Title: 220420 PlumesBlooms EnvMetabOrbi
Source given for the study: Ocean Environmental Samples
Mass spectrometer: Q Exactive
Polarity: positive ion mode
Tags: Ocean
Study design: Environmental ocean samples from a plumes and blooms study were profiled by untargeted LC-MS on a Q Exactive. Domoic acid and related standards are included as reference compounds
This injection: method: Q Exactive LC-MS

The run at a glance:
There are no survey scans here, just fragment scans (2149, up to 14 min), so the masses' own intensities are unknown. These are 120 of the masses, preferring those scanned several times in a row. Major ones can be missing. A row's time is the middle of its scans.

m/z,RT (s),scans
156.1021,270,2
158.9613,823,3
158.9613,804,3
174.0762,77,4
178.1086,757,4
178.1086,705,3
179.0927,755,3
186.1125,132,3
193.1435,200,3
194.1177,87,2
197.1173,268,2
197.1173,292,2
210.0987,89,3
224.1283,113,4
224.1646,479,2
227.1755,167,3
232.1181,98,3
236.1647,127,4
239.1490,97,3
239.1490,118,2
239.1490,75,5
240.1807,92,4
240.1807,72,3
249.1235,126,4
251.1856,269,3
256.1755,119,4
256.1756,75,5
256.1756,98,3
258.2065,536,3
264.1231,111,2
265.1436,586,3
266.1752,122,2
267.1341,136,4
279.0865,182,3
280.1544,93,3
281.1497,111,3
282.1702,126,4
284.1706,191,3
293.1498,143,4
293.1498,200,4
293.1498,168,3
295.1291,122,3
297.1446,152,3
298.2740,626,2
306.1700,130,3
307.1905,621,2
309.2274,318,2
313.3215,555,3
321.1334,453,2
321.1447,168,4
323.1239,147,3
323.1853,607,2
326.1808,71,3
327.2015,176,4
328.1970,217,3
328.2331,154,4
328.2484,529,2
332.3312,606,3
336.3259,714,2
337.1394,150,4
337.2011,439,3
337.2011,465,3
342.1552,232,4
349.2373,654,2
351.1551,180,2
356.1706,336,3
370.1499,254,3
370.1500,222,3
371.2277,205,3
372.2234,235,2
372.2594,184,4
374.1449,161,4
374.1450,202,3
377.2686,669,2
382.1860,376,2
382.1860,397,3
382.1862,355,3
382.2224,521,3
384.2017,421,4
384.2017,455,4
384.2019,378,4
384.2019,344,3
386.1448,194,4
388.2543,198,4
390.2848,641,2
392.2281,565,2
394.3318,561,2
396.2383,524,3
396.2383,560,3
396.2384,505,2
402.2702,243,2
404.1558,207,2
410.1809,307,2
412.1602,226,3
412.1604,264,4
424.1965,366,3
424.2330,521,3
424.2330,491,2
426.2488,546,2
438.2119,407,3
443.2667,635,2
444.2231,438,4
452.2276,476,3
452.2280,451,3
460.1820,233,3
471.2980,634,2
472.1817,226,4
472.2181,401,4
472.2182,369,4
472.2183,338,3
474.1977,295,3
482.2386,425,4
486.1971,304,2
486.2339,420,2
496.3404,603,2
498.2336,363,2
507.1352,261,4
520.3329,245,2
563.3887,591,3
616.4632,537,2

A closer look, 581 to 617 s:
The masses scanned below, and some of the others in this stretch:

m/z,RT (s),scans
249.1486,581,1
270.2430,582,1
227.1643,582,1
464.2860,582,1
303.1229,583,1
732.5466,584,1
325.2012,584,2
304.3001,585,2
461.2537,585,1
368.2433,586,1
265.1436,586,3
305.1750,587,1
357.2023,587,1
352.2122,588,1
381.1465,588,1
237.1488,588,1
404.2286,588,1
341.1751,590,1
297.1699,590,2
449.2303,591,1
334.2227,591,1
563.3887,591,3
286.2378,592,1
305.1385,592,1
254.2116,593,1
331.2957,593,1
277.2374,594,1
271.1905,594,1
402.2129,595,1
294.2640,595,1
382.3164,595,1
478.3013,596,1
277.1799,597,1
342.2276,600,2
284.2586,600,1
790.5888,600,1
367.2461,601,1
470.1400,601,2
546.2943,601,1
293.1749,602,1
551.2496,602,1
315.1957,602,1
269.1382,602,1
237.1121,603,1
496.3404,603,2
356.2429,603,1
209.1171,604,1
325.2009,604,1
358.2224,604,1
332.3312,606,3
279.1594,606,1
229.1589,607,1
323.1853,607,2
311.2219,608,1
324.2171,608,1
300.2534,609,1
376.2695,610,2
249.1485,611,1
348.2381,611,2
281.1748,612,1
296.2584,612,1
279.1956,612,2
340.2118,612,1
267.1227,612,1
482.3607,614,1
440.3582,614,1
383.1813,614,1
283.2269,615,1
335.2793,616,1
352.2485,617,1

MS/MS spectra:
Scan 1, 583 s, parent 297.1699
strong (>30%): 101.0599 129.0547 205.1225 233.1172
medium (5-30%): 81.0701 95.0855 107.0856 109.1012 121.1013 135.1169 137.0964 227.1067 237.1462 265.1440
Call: Ion C16H25O5+, likely [M+H]+ of C16H24O5; structure open.
Peaks:
- m/z 81.0701 C6H9+
- m/z 95.0855 C7H11+
- m/z 101.0599 C5H9O2+
- m/z 107.0856 C8H11+
- m/z 109.1012 C8H13+
- m/z 121.1013 C9H13+
- m/z 129.0547 C6H9O3+
- m/z 135.1169 C10H15+
- m/z 137.0964 C9H13O+
- m/z 205.1225 C13H17O2+
- m/z 227.1067 C15H15O2+
- m/z 233.1172 C14H17O3+
- m/z 265.1440 C15H21O4+

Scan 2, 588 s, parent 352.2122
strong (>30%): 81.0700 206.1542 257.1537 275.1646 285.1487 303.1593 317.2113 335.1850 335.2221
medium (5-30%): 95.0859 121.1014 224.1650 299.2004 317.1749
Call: Composition C19H30NO5+; not identified further.
Peaks:
- m/z 81.0700 C6H9+
- m/z 95.0859 C7H11+
- m/z 121.1014 C9H13+
- m/z 206.1542 C13H20NO+
- m/z 224.1650 C13H22NO2+
- m/z 257.1537 C17H21O2+
- m/z 275.1646 C17H23O3+
- m/z 285.1487 C18H21O3+
- m/z 303.1593 C18H23O4+
- m/z 317.1749 C19H25O4+
- m/z 335.1850 C19H27O5+

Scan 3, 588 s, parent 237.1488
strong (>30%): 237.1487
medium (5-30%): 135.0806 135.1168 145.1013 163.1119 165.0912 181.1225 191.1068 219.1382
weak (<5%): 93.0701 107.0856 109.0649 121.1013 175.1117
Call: Composition C14H21O3+; not identified further.
Peaks:
- m/z 93.0701 C7H9+
- m/z 107.0856 C8H11+
- m/z 109.0649 C7H9O+
- m/z 121.1013 C9H13+
- m/z 135.0806 C9H11O+
- m/z 135.1168 C10H15+
- m/z 145.1013 C11H13+
- m/z 163.1119 C11H15O+
- m/z 165.0912 C10H13O2+
- m/z 175.1117 C12H15O+
- m/z 181.1225 C11H17O2+
- m/z 191.1068 C12H15O2+
- m/z 219.1382 C14H19O2+
- m/z 237.1487 precursor

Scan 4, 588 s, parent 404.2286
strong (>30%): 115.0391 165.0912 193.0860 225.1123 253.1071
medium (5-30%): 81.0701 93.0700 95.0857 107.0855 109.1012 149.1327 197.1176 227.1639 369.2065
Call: Ion C19H34NO8+, likely [M+NH4]+ of C19H30O8; structure open.
Peaks:
- m/z 81.0701 C6H9+
- m/z 93.0700 C7H9+
- m/z 95.0857 C7H11+
- m/z 107.0855 C8H11+
- m/z 109.1012 C8H13+
- m/z 115.0391 C5H7O3+
- m/z 149.1327 C11H17+
- m/z 165.0912 C10H13O2+
- m/z 193.0860 C11H13O3+
- m/z 197.1176 C11H17O3+
- m/z 225.1123 C12H17O4+
- m/z 227.1639 C13H23O3+

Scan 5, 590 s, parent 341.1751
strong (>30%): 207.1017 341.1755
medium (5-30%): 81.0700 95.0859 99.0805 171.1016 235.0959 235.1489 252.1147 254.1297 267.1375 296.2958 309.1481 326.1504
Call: Ion formula probably C21H25O4+.
Peaks:
- m/z 81.0700 C6H9+
- m/z 95.0859 C7H11+
- m/z 99.0805 C6H11O+
- m/z 171.1016 C9H15O3+
- m/z 207.1017 C12H15O3+
- m/z 235.0959 C13H15O4+
- m/z 235.1489 C18H19+
- m/z 267.1375 C18H19O2+
- m/z 309.1481 C20H21O3+
- m/z 326.1504 C20H22O4+•
- m/z 341.1755 precursor

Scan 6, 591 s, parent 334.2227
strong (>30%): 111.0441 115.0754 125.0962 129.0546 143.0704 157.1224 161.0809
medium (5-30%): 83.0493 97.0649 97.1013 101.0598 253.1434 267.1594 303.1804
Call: Ion C16H32NO6+, likely [M+NH4]+ of C16H28O6; structure open. Class: Fatty Acyls.
Peaks:
- m/z 83.0493 C5H7O+
- m/z 97.0649 C6H9O+
- m/z 97.1013 C7H13+
- m/z 101.0598 C5H9O2+
- m/z 111.0441 C6H7O2+
- m/z 115.0754 C6H11O2+
- m/z 125.0962 C8H13O+
- m/z 129.0546 C6H9O3+
- m/z 143.0704 C7H11O3+
- m/z 157.1224 C9H17O2+
- m/z 161.0809 C7H13O4+
- m/z 253.1434 C14H21O4+
- m/z 267.1594 C15H23O4+
- m/z 303.1804 C15H27O6+

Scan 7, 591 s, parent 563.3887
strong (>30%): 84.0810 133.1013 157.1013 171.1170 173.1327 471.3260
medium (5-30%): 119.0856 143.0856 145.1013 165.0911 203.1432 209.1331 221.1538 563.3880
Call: By mass alone: 173.1327 C13H17+, 171.1170 C13H15+, 157.1013 C12H13+, 145.1013 C11H13+, 143.0856 C11H11+, 133.1013 C10H13+, 119.0856 C9H11+, 84.0810 C5H10N+. No confident formula. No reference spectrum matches.

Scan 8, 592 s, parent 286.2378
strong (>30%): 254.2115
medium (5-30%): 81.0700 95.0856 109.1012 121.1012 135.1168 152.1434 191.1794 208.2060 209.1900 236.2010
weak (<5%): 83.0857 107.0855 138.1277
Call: Composition C16H32NO3+; not identified further.
Peaks:
- m/z 81.0700 C6H9+
- m/z 83.0857 C6H11+
- m/z 95.0856 C7H11+
- m/z 107.0855 C8H11+
- m/z 109.1012 C8H13+
- m/z 121.1012 C9H13+
- m/z 135.1168 C10H15+
- m/z 138.1277 C9H16N+
- m/z 152.1434 C10H18N+
- m/z 191.1794 C14H23+
- m/z 208.2060 C14H26N+
- m/z 209.1900 C14H25O+
- m/z 236.2010 C15H26NO+
- m/z 254.2115 C15H28NO2+

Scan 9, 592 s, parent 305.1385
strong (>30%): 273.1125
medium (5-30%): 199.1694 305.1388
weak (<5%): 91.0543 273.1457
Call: Ion formula probably C17H21O5+.
Peaks:
- m/z 273.1125 C16H17O4+
- m/z 305.1388 precursor

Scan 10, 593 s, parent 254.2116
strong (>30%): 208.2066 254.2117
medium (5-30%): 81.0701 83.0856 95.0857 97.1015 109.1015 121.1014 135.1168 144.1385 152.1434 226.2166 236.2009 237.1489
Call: Composition C15H28NO2+; not identified further.
Peaks:
- m/z 81.0701 C6H9+
- m/z 83.0856 C6H11+
- m/z 95.0857 C7H11+
- m/z 97.1015 C7H13+
- m/z 109.1015 C8H13+
- m/z 121.1014 C9H13+
- m/z 135.1168 C10H15+
- m/z 144.1385 C8H18NO+
- m/z 152.1434 C10H18N+
- m/z 208.2066 C14H26N+
- m/z 226.2166 C14H28NO+
- m/z 236.2009 C15H26NO+
- m/z 254.2117 precursor

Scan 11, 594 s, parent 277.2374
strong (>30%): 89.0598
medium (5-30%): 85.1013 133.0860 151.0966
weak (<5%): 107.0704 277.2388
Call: Composition C15H33O4+; not identified further.
Peaks:
- m/z 85.1013 C6H13+
- m/z 107.0704 C4H11O3+
- m/z 151.0966 C6H15O4+
- m/z 277.2388 precursor

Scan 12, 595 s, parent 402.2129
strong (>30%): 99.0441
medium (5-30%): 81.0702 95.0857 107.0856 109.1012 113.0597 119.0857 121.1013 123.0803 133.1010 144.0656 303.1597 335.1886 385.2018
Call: Ion formula probably C19H32NO8+.
Peaks:
- m/z 81.0702 C6H9+
- m/z 95.0857 C7H11+
- m/z 99.0441 C5H7O2+
- m/z 107.0856 C8H11+
- m/z 109.1012 C8H13+
- m/z 113.0597 C6H9O2+
- m/z 119.0857 C9H11+
- m/z 121.1013 C9H13+
- m/z 123.0803 C8H11O+
- m/z 133.1010 C10H13+
- m/z 303.1597 C18H23O4+
Ranked candidates for C19H28O8 [M+NH4]+:
- Artesunate, CC1CCC2C(C)C(OC(=O)CCC(=O)O)OC3OC4(C)CCC1C32OO4: 16%
- CC1CCC2C(C)C(OC(=O)COCC(=O)O)OC3OC4(C)CCC1C32O4: 5%
- CC1C(OC(=O)CCC(=O)O)OC2OC3(C)CCC4(OO3)C(C)CCC1C24: 4%
- other: 75%

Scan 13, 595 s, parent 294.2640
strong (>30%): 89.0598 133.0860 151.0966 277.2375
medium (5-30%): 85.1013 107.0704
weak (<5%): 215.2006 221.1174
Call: Ion C15H36NO4+, likely [M+NH4]+ of C15H32O4; structure open. Class: Organooxygen compounds.
Peaks:
- m/z 85.1013 C6H13+
- m/z 107.0704 C4H11O3+
- m/z 151.0966 C6H15O4+
- m/z 277.2375 C15H33O4+
Ranked candidates for C15H32O4 [M+NH4]+:
- 2-[2-(2-nonoxyethoxy)ethoxy]ethanol, CCCCCCCCCOCCOCCOCCO: 45%
- 2-[2-[2-(7-methyloctoxy)ethoxy]ethoxy]ethanol, CC(C)CCCCCCOCCOCCOCCO: 4%
- other: 51%

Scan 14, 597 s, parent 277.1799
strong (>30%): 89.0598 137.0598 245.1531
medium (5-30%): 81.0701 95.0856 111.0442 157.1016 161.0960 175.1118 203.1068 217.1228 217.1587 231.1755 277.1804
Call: Composition C17H25O3+; not identified further.
Peaks:
- m/z 81.0701 C6H9+
- m/z 95.0856 C7H11+
- m/z 111.0442 C6H7O2+
- m/z 137.0598 C8H9O2+
- m/z 157.1016 C12H13+
- m/z 161.0960 C11H13O+
- m/z 175.1118 C12H15O+
- m/z 203.1068 C13H15O2+
- m/z 217.1228 C14H17O2+
- m/z 217.1587 C15H21O+
- m/z 231.1755 C16H23O+
- m/z 245.1531 C16H21O2+
- m/z 277.1804 precursor

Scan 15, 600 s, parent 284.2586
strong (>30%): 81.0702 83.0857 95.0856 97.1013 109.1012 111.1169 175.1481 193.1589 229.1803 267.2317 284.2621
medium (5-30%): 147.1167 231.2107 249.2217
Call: Composition C17H34NO2+; not identified further.
Peaks:
- m/z 81.0702 C6H9+
- m/z 83.0857 C6H11+
- m/z 95.0856 C7H11+
- m/z 97.1013 C7H13+
- m/z 109.1012 C8H13+
- m/z 111.1169 C8H15+
- m/z 147.1167 C11H15+
- m/z 231.2107 C17H27+
- m/z 249.2217 C17H29O+
- m/z 267.2317 C17H31O2+
- m/z 284.2621 precursor

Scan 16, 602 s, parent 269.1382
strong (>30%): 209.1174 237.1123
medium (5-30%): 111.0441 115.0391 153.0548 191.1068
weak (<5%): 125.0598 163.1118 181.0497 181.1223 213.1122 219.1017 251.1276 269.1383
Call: Composition C14H21O5+; not identified further.
Peaks:
- m/z 111.0441 C6H7O2+
- m/z 115.0391 C5H7O3+
- m/z 153.0548 C8H9O3+
- m/z 181.0497 C9H9O4+
- m/z 181.1223 C11H17O2+
- m/z 191.1068 C12H15O2+
- m/z 209.1174 C12H17O3+
- m/z 237.1123 C13H17O4+
- m/z 269.1383 precursor

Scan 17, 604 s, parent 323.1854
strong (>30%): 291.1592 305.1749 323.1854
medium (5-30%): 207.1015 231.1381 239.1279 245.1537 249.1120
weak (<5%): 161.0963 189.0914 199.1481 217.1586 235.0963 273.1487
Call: Composition C18H27O5+; not identified further.
Peaks:
- m/z 161.0963 C11H13O+
- m/z 189.0914 C12H13O2+
- m/z 199.1481 C15H19+
- m/z 207.1015 C12H15O3+
- m/z 217.1586 C15H21O+
- m/z 231.1381 C15H19O2+
- m/z 235.0963 C13H15O4+
- m/z 239.1279 C13H19O4+
- m/z 245.1537 C16H21O2+
- m/z 249.1120 C14H17O4+
- m/z 273.1487 C17H21O3+
- m/z 291.1592 C17H23O4+
- m/z 305.1749 C18H25O4+
- m/z 323.1854 precursor

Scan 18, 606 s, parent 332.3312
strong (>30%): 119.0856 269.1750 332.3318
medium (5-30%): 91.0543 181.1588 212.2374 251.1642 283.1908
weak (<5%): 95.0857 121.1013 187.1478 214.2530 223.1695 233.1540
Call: Composition C23H42N+; not identified further.
Peaks:
- m/z 91.0543 C7H7+
- m/z 119.0856 C9H11+
- m/z 212.2374 C14H30N+
- m/z 332.3318 precursor

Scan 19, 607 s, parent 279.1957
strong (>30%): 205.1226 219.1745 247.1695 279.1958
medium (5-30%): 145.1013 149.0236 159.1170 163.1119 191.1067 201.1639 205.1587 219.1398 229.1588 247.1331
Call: Level 3: related to the [M+H]+ ion of Methyl jasmonate, CCC=CCC1C(=O)CCC1CC(=O)OC, with +C4H6 (+54.0470 Da). So [M+H]+ of C17H26O3. The scaffold is a hypothesis.
Peaks:
- m/z 145.1013 C11H13+
- m/z 159.1170 C12H15+
- m/z 163.1119 C11H15O+
- m/z 191.1067 C12H15O2+
- m/z 201.1639 C15H21+
- m/z 205.1226 C13H17O2+
- m/z 205.1587 C14H21O+
- m/z 219.1745 C15H23O+
- m/z 229.1588 C16H21O+
- m/z 247.1695 C16H23O2+
- m/z 279.1958 precursor

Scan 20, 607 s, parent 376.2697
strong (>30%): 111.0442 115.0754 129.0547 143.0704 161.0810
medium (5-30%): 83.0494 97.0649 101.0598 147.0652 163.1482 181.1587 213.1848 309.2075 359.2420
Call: Ion C19H38NO6+, likely [M+NH4]+ of C19H34O6; structure open.
Peaks:
- m/z 83.0494 C5H7O+
- m/z 97.0649 C6H9O+
- m/z 101.0598 C5H9O2+
- m/z 111.0442 C6H7O2+
- m/z 115.0754 C6H11O2+
- m/z 129.0547 C6H9O3+
- m/z 143.0704 C7H11O3+
- m/z 147.0652 C6H11O4+
- m/z 161.0810 C7H13O4+
- m/z 163.1482 C12H19+
- m/z 181.1587 C12H21O+
- m/z 213.1848 C13H25O2+
- m/z 309.2075 C18H29O4+
- m/z 359.2420 C19H35O6+

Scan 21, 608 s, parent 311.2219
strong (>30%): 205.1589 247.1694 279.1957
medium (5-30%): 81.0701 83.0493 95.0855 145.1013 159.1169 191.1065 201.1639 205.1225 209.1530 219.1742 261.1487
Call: Ion C18H31O4+, likely [M+H]+ of C18H30O4; structure open.
Peaks:
- m/z 81.0701 C6H9+
- m/z 83.0493 C5H7O+
- m/z 95.0855 C7H11+
- m/z 145.1013 C11H13+
- m/z 159.1169 C12H15+
- m/z 201.1639 C15H21+
- m/z 205.1589 C14H21O+
- m/z 209.1530 C13H21O2+
- m/z 219.1742 C15H23O+
- m/z 247.1694 C16H23O2+
- m/z 279.1957 C17H27O3+

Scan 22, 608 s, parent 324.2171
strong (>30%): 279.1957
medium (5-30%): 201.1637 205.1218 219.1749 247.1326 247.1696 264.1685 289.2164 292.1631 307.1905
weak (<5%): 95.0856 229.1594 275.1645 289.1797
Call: Ion C18H30NO4+, likely [M+NH4]+ of C18H26O4; structure open.
Peaks:
- m/z 201.1637 C15H21+
- m/z 205.1218 C13H17O2+
- m/z 219.1749 C15H23O+
- m/z 229.1594 C16H21O+
- m/z 247.1326 C15H19O3+
- m/z 247.1696 C16H23O2+
- m/z 275.1645 C17H23O3+
- m/z 279.1957 C17H27O3+
- m/z 289.1797 C18H25O3+
- m/z 307.1905 C18H27O4+

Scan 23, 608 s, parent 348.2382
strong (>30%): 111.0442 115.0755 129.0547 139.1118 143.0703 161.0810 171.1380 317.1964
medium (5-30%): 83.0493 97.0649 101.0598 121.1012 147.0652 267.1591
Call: Ion C17H34NO6+, likely [M+NH4]+ of C17H30O6; structure open.
Peaks:
- m/z 83.0493 C5H7O+
- m/z 97.0649 C6H9O+
- m/z 101.0598 C5H9O2+
- m/z 111.0442 C6H7O2+
- m/z 115.0755 C6H11O2+
- m/z 121.1012 C9H13+
- m/z 129.0547 C6H9O3+
- m/z 139.1118 C9H15O+
- m/z 143.0703 C7H11O3+
- m/z 147.0652 C6H11O4+
- m/z 161.0810 C7H13O4+
- m/z 171.1380 C10H19O2+
- m/z 267.1591 C15H23O4+
- m/z 317.1964 C16H29O6+

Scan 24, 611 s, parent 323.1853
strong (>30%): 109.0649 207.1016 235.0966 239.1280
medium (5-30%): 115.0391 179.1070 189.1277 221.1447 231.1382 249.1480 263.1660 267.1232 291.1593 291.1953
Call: Ion C18H27O5+, likely [M+H]+ of C18H26O5; structure open.
Peaks:
- m/z 109.0649 C7H9O+
- m/z 115.0391 C5H7O3+
- m/z 179.1070 C11H15O2+
- m/z 189.1277 C13H17O+
- m/z 207.1016 C12H15O3+
- m/z 231.1382 C15H19O2+
- m/z 235.0966 C13H15O4+
- m/z 239.1280 C13H19O4+
- m/z 249.1480 C15H21O3+
- m/z 267.1232 C14H19O5+
- m/z 291.1593 C17H23O4+

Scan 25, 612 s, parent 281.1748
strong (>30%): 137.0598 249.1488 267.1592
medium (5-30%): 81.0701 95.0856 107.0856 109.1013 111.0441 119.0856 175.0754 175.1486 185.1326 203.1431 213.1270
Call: Ion C16H25O4+, likely [M+H]+ of C16H24O4; structure open.
Peaks:
- m/z 81.0701 C6H9+
- m/z 95.0856 C7H11+
- m/z 107.0856 C8H11+
- m/z 109.1013 C8H13+
- m/z 111.0441 C6H7O2+
- m/z 119.0856 C9H11+
- m/z 137.0598 C8H9O2+
- m/z 175.1486 C13H19+
- m/z 185.1326 C14H17+
- m/z 203.1431 C14H19O+
- m/z 213.1270 C15H17O+
- m/z 249.1488 C15H21O3+
- m/z 267.1592 C15H23O4+

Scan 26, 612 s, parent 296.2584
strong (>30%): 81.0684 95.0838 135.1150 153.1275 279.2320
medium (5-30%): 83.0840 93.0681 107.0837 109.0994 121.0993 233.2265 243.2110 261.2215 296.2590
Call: Composition C18H34NO2+; not identified further. This scan alone may not settle the call.

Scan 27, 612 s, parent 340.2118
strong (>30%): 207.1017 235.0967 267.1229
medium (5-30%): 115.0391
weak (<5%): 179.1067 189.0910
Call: Ion formula probably C18H30NO5+.
Peaks:
- m/z 115.0391 C5H7O3+
- m/z 207.1017 C12H15O3+
- m/z 267.1229 C14H19O5+

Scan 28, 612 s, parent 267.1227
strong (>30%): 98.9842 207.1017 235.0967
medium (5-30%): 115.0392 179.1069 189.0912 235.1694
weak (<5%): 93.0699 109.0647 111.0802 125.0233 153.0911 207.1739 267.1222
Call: Ion C14H19O5+, likely [M+H]+ of C14H18O5; structure open.
Peaks:
- m/z 115.0392 C5H7O3+
- m/z 125.0233 C6H5O3+
- m/z 179.1069 C11H15O2+
- m/z 189.0912 C12H13O2+
- m/z 207.1017 C12H15O3+
- m/z 235.0967 C13H15O4+
- m/z 267.1222 precursor

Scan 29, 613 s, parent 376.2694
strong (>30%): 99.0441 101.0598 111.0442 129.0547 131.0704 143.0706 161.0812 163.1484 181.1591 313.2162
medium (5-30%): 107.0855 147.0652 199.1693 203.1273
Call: Ion C19H38NO6+, likely [M+NH4]+ of C19H34O6; structure open.
Peaks:
- m/z 99.0441 C5H7O2+
- m/z 101.0598 C5H9O2+
- m/z 107.0855 C8H11+
- m/z 111.0442 C6H7O2+
- m/z 129.0547 C6H9O3+
- m/z 131.0704 C6H11O3+
- m/z 143.0706 C7H11O3+
- m/z 147.0652 C6H11O4+
- m/z 161.0812 C7H13O4+
- m/z 163.1484 C12H19+
- m/z 181.1591 C12H21O+
- m/z 199.1693 C12H23O2+
- m/z 203.1273 C10H19O4+

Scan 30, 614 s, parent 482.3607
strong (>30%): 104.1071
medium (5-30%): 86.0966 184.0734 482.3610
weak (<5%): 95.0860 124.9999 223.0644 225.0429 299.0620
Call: Probably LPC O-16:0, C24H52NO6P, as [M+H]+.
Peaks:
- m/z 86.0966 C5H12N+
- m/z 104.1071 C5H14NO+
- m/z 124.9999 C2H6O4P+
- m/z 184.0734 C5H15NO4P+
- m/z 482.3610 precursor

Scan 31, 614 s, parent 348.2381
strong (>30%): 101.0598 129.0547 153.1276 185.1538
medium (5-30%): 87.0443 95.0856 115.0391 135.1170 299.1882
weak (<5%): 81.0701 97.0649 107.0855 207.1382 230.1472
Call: Tentatively 6-(5-hexoxy-5-oxopentanoyl)oxyhexanoic acid, CCCCCCOC(=O)CCCC(=O)OCCCCCC(=O)O or a related isomer (C17H30O6, [M+NH4]+).
Peaks:
- m/z 81.0701 C6H9+
- m/z 87.0443 C4H7O2+
- m/z 95.0856 C7H11+
- m/z 97.0649 C6H9O+
- m/z 101.0598 C5H9O2+
- m/z 107.0855 C8H11+
- m/z 115.0391 C5H7O3+
- m/z 129.0547 C6H9O3+
- m/z 135.1170 C10H15+
- m/z 153.1276 C10H17O+
- m/z 185.1538 C11H21O2+

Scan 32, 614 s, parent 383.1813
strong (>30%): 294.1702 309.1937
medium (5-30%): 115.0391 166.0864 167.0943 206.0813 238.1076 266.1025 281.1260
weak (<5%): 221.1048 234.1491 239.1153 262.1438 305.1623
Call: Candidate ion formulas, none certain: C18H27N2O7+ 0.57. Under C18H27N2O7+: assigned product ions: 294.1702 C16H24NO4+, 266.1025 C13H16NO5+, 238.1076 C12H16NO4+, 206.0813 C11H12NO3+, 166.0864 C9H12NO2+, 115.0391 C5H7O3+. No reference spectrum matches.

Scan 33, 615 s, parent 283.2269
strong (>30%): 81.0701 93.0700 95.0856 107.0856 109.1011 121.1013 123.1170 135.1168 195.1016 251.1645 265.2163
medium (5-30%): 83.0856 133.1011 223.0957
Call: Composition C17H31O3+; not identified further.
Peaks:
- m/z 81.0701 C6H9+
- m/z 83.0856 C6H11+
- m/z 93.0700 C7H9+
- m/z 95.0856 C7H11+
- m/z 107.0856 C8H11+
- m/z 109.1011 C8H13+
- m/z 121.1013 C9H13+
- m/z 123.1170 C9H15+
- m/z 133.1011 C10H13+
- m/z 135.1168 C10H15+
- m/z 265.2163 C17H29O2+

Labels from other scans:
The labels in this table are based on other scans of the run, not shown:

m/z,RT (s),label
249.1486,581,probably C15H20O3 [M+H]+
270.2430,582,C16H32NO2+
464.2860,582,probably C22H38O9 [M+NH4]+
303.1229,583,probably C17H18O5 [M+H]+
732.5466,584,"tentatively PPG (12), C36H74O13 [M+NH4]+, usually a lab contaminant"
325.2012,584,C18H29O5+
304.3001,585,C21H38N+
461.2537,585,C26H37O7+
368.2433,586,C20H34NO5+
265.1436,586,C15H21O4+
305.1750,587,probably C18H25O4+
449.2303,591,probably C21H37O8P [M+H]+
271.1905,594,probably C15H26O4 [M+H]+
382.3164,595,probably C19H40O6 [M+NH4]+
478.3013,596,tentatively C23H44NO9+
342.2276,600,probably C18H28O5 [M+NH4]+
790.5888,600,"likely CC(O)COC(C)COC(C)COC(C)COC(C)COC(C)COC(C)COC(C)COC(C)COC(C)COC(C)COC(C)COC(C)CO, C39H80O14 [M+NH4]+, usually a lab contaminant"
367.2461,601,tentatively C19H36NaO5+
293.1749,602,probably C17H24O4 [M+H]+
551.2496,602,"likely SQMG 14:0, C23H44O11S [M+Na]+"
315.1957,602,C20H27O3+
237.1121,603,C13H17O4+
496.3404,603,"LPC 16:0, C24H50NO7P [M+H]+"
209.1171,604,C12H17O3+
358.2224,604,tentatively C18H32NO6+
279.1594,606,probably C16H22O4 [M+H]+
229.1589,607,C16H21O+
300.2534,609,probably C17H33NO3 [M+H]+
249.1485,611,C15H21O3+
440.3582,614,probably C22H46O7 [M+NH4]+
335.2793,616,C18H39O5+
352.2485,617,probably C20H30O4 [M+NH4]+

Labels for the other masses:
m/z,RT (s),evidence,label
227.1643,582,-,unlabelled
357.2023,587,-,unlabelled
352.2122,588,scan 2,C19H30NO5+
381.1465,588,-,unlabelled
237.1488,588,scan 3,C14H21O3+
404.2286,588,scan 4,probably C19H30O8 [M+NH4]+
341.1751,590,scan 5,tentatively C21H25O4+
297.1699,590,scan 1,probably C16H24O5 [M+H]+
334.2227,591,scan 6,probably C16H28O6 [M+NH4]+
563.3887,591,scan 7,unlabelled
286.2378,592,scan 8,C16H32NO3+
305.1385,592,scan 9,tentatively C17H21O5+
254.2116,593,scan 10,C15H28NO2+
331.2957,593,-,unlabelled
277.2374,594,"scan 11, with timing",probably [M+H]+ of the molecule that gives 294.2640 (C15H32O4)
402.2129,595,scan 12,tentatively C19H32NO8+
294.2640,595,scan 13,probably C15H32O4 [M+NH4]+
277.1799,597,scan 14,C17H25O3+
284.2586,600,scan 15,C17H34NO2+
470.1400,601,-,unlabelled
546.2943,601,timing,probably [M+NH4]+ of the molecule that gives 551.2496 (likely SQMG 14:0)
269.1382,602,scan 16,C14H21O5+
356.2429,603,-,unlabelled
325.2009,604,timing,probably [M+H]+ of the molecule that gives 342.2276 (C18H28O5)
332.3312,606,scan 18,C23H42N+
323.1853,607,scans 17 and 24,probably C18H26O5 [M+H]+
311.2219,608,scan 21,probably C18H30O4 [M+H]+
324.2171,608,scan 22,probably C18H26O4 [M+NH4]+
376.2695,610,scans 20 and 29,probably C19H34O6 [M+NH4]+
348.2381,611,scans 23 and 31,"tentatively 6-(5-hexoxy-5-oxopentanoyl)oxyhexanoic acid or an isomer, C17H30O6 [M+NH4]+, usually a lab contaminant"
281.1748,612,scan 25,probably C16H24O4 [M+H]+
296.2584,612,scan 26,probably C18H34NO2+
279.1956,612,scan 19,probably C17H26O3 [M+H]+
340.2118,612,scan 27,tentatively C18H30NO5+
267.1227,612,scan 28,probably C14H18O5 [M+H]+
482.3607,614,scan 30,"likely LPC O-16:0, C24H52NO6P [M+H]+"
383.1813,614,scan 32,unlabelled
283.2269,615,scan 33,C17H31O3+

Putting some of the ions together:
- At 595 s, 2 masses probably come from one molecule, C15H32O4: 294.2640 [M+NH4]+ and 277.2374 [M+H]+.
- At 600 s, 2 masses probably come from one molecule, C18H28O5: 342.2276 [M+NH4]+ and 325.2009 [M+H]+.
- At 602 s, 2 masses probably come from one molecule, likely SQMG 14:0 (C23H44O11S): 551.2496 [M+Na]+ and 546.2943 [M+NH4]+.